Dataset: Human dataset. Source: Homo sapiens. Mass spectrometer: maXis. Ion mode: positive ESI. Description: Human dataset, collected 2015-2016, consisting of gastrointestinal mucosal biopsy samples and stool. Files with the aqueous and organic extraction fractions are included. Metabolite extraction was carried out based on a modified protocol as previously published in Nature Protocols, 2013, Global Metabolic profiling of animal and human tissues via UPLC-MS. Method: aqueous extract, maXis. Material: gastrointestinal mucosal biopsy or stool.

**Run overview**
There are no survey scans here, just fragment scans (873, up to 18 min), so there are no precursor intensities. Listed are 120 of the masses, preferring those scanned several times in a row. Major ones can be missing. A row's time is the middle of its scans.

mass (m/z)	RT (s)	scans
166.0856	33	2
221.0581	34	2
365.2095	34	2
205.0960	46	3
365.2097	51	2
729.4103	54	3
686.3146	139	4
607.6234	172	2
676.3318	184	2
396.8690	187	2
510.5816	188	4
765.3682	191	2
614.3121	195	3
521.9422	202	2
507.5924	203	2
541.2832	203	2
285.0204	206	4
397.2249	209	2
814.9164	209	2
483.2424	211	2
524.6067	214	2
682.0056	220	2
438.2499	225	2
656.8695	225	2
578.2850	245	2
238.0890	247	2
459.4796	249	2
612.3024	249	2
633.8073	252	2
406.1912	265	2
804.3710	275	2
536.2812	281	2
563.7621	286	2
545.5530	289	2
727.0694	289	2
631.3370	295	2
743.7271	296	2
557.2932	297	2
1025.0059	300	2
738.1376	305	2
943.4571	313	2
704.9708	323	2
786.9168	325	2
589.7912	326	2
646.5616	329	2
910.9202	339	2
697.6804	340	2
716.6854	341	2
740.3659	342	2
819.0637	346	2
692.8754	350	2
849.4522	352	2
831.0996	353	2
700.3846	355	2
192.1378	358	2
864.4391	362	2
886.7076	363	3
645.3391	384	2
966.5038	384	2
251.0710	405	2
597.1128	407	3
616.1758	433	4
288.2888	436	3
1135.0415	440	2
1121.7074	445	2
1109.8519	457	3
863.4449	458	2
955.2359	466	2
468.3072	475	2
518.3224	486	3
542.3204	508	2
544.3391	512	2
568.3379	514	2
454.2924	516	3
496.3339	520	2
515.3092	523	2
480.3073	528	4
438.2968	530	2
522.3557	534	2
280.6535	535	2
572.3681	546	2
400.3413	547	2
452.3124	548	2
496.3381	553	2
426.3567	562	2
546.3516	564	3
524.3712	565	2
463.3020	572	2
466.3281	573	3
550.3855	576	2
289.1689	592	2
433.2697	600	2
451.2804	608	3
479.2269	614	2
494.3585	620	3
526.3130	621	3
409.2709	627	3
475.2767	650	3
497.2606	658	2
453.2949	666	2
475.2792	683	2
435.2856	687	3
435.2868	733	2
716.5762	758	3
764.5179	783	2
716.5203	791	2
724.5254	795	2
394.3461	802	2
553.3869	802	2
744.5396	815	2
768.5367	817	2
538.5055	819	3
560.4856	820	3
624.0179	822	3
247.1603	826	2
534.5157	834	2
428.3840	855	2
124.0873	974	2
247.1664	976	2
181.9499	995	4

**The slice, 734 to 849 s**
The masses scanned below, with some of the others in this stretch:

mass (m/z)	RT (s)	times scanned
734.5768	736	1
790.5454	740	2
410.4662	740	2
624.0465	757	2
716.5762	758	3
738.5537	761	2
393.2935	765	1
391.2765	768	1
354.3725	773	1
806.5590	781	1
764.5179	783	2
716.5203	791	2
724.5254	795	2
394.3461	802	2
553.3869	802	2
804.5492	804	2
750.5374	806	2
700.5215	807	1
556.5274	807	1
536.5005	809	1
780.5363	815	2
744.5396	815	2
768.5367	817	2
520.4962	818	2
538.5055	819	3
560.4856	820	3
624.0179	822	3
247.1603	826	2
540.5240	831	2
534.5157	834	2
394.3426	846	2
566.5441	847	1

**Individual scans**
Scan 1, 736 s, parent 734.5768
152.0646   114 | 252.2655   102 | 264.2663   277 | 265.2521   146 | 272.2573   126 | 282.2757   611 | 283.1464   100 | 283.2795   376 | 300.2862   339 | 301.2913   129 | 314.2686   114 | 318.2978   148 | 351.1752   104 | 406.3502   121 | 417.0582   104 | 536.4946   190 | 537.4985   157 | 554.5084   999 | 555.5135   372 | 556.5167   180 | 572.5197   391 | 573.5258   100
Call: Likely formula C40H79NO10 ([M+H]+, ion C40H80NO10+).
Fragment ions:
  m/z 264.2663 C18H34N+
  m/z 265.2521 C18H33O+
  m/z 272.2573 C16H34NO2+
  m/z 283.1464 C22H19+
  m/z 314.2686 C18H36NO3+
  m/z 318.2978 C18H40NO3+
  m/z 406.3502 C22H48NO5+
  m/z 537.4985 C38H65O+
  m/z 554.5084 C34H68NO4+
  m/z 572.5197 C34H70NO5+

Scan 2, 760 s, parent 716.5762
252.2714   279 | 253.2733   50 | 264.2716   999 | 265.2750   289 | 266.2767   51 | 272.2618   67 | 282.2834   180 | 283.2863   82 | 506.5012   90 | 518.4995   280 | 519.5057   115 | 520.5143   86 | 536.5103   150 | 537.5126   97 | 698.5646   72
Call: Tentative composition C44H78NO6+. The call may need more than this one scan. Much of the strong signal is not assigned to this ion.

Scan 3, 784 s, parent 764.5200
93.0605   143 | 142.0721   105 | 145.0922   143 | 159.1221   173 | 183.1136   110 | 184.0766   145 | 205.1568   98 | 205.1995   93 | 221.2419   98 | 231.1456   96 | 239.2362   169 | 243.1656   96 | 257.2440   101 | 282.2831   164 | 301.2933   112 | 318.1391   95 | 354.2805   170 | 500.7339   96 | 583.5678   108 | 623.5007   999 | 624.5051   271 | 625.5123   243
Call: Tentative composition C43H75NO8P+. Class: Glycerophospholipids.
Fragment ions:
  m/z 183.1136 C7H20O3P+
  m/z 184.0766 C12H10NO+
  m/z 205.1568 C14H21O+
  m/z 239.2362 C16H31O+
  m/z 354.2805 C24H36NO+
  m/z 623.5007 C41H67O4+

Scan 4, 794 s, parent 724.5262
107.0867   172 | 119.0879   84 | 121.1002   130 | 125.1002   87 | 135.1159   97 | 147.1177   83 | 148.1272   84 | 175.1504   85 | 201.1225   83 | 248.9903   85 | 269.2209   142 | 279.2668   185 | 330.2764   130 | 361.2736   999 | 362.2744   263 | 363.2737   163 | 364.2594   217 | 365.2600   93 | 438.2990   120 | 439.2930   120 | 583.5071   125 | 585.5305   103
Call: Tentatively the lipid PE O-36:5 (C41H74NO7P, [M+H]+).
Fragment ions:
  m/z 121.1002 C9H13+
  m/z 135.1159 C10H15+
  m/z 147.1177 C11H15+
  m/z 279.2668 C19H35O+
  m/z 330.2764 C22H36NO+
  m/z 361.2736 C23H37O3+
  m/z 438.2990 C21H45NO6P+
  m/z 439.2930 C25H44O4P+
  m/z 583.5071 C39H67O3+

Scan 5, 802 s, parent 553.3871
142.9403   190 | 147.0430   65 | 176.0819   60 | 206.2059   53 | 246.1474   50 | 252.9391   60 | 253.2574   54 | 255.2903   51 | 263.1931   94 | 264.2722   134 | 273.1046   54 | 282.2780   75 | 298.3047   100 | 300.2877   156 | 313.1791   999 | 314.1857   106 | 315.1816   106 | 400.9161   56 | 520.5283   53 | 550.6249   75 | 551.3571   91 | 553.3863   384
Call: Tentatively vitamin e succinate, Cc1c(C)c2c(c(C)c1OC(=O)CCC(=O)O)CCC(C)(CCCC(C)CCCC(C)CCCC(C)C)O2 or a related isomer (C33H54O5, [M+Na]+).
Fragment ions:
  m/z 147.0430 C9H7O2+
  m/z 553.3863 C33H54NaO5+ (precursor)

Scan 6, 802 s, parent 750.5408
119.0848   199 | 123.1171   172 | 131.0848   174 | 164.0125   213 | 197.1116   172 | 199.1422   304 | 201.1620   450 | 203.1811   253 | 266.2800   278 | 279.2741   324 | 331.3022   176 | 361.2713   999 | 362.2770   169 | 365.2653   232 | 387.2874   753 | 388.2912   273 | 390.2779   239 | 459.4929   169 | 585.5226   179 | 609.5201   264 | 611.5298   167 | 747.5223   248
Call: Tentative composition C43H77NO7P+. Class: Glycerophospholipids.
Fragment ions:
  m/z 119.0848 C9H11+
  m/z 123.1171 C9H15+
  m/z 131.0848 C10H11+
  m/z 201.1620 C15H21+
  m/z 361.2713 C23H37O3+
  m/z 365.2653 C22H37O4+
  m/z 387.2874 C25H39O3+
  m/z 459.4929 C33H63+
  m/z 585.5226 C39H69O3+

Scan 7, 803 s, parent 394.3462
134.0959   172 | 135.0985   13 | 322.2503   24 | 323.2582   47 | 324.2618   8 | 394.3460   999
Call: Tentatively DODPA, CC(C)(C)CC(C)(C)c1ccc(Nc2ccc(C(C)(C)CC(C)(C)C)cc2)cc1 (C28H43N, [M+H]+). Class: Benzene and substituted derivatives.
Fragment ions:
  m/z 134.0959 C9H12N+
  m/z 322.2503 C23H32N+
  m/z 394.3460 C28H44N+ (precursor)
Possible structures for C28H43N [M+H]+ (probability):
  DODPA, CC(C)(C)CC(C)(C)c1ccc(Nc2ccc(C(C)(C)CC(C)(C)C)cc2)cc1: 57%
  CCCCCC(C)(C)c1ccc(Nc2ccc(C(C)(C)CCCCC)cc2)cc1: 12%
  CCC(C)(C)C(C)(C)c1ccc(Nc2ccc(C(C)(C)C(C)(C)CC)cc2)cc1: 4%
  none of these: 27%

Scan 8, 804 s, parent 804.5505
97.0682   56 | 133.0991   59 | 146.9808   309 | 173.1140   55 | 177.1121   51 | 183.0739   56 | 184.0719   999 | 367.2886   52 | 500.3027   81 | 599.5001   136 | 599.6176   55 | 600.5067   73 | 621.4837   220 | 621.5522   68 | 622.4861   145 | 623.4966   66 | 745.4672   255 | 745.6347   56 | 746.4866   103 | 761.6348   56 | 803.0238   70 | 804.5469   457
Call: Likely formula C46H78NO8P ([M+H]+, ion C46H79NO8P+). Class: Glycerophospholipids.
Fragment ions:
  m/z 184.0719 C5H15NO4P+
  m/z 599.5001 C39H67O4+
  m/z 600.5067 C35H71NO4P+
  m/z 804.5469 C46H79NO8P+ (precursor)

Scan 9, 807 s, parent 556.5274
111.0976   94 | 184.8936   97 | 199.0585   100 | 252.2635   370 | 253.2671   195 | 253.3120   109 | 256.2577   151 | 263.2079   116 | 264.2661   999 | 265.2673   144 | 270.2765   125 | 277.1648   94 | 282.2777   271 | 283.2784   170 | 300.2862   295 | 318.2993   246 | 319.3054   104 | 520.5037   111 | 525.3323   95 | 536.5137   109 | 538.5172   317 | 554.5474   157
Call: Probably Cer 34:0;O3, C34H69NO4, as [M+H]+.
Fragment ions:
  m/z 264.2661 C18H34N+
  m/z 270.2765 C17H36NO+
  m/z 282.2777 C18H36NO+
  m/z 318.2993 C18H40NO3+
  m/z 520.5037 C34H66NO2+
  m/z 538.5172 C34H68NO3+

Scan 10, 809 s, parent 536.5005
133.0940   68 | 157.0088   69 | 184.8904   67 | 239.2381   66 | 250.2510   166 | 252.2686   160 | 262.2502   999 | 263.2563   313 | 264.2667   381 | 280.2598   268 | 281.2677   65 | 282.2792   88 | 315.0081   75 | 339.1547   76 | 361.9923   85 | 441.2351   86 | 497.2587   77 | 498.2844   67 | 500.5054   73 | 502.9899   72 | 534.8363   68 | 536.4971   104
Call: [M+H]+ of Cer 34:2;O2, C34H65NO3 (rule-based lipid annotation).
Fragment ions:
  m/z 239.2381 C16H31O+
  m/z 250.2510 C17H32N+
  m/z 252.2686 C17H34N+
  m/z 262.2502 C18H32N+
  m/z 264.2667 C18H34N+
  m/z 282.2792 C18H36NO+
  m/z 536.4971 C34H66NO3+ (precursor)

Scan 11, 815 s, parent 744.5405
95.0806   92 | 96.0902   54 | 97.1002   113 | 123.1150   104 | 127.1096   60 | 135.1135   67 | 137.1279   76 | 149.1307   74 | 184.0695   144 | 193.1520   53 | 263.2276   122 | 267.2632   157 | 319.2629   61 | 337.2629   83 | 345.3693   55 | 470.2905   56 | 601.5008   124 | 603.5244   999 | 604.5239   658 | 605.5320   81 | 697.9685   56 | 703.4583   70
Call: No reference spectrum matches. No formula scored well. Neutral losses: C2H8NO4P to 603.5244. Small ions: 97.1002 C7H13+.

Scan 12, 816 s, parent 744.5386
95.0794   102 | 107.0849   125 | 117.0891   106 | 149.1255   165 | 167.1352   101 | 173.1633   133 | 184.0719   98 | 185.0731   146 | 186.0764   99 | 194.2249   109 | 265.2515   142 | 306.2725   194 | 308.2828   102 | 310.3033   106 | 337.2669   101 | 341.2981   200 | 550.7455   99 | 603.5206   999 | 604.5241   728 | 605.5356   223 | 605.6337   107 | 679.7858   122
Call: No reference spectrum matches. No formula scored well. Neutral losses: C2H8NO4P to 603.5206. Small ions: 107.0849 C8H11+.

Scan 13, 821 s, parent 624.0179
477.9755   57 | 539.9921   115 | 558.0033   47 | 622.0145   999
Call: Reads as inorganic or metal-containing ion.

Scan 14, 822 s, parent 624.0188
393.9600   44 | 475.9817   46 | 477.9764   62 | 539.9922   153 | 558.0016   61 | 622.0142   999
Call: Reads as inorganic or metal-containing ion.

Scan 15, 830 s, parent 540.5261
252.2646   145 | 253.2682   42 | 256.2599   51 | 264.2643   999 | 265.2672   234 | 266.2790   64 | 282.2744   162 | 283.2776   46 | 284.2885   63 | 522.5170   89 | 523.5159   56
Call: Tentative composition C34H68NO3+. What was isolated is the M+2 isotope of that ion.

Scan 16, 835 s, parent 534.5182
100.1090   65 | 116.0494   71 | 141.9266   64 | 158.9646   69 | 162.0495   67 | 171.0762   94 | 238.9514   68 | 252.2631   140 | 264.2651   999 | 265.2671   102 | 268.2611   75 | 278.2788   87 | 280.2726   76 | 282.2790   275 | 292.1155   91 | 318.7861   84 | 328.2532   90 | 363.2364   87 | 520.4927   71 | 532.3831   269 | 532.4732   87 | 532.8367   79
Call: Ion formula C35H68NO2+; adduct and structure open. This scan alone may not settle the call. Much of the strong signal is not assigned to this ion.

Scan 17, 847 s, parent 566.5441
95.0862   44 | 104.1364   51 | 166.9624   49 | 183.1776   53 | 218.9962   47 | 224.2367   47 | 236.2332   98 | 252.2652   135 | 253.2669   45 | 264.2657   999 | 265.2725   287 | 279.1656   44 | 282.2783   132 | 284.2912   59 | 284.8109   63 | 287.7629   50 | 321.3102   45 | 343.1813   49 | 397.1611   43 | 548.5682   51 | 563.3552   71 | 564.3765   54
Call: Tentatively the lipid Cer 36:1;O2 (C36H71NO3, [M+H]+). This scan alone may not settle the call.
Fragment ions:
  m/z 95.0862 C7H11+
  m/z 224.2367 C15H30N+
  m/z 264.2657 C18H34N+
  m/z 282.2783 C18H36NO+

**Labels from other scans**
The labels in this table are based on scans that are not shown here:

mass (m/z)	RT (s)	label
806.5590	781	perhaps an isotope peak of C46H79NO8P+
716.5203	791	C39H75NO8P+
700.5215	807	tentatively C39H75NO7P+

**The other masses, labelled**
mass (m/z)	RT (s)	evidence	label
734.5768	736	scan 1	probably C40H79NO10 [M+H]+
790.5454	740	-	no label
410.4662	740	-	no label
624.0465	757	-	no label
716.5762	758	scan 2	tentatively C44H78NO6+ (the spectrum may be mixed)
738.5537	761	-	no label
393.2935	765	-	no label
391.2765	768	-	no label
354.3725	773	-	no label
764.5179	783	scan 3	tentatively C43H75NO8P+
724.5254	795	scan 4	tentatively PE O-36:5, C41H74NO7P [M+H]+
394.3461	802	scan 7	tentatively DODPA, C28H43N [M+H]+, usually a lab contaminant
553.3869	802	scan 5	tentatively vitamin e succinate or an isomer, C33H54O5 [M+Na]+
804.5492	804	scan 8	probably C46H78NO8P [M+H]+
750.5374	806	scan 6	tentatively C43H77NO7P+
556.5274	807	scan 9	likely Cer 34:0;O3, C34H69NO4 [M+H]+
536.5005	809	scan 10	Cer 34:2;O2, C34H65NO3 [M+H]+
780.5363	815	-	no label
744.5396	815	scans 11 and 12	no label
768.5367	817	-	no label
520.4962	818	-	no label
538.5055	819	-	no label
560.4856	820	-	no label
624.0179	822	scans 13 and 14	probably an inorganic or metal-containing ion
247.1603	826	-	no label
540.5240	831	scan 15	perhaps an isotope peak of C34H68NO3+
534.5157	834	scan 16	probably C35H68NO2+ (the spectrum may be mixed)
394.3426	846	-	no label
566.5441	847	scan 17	tentatively Cer 36:1;O2, C36H71NO3 [M+H]+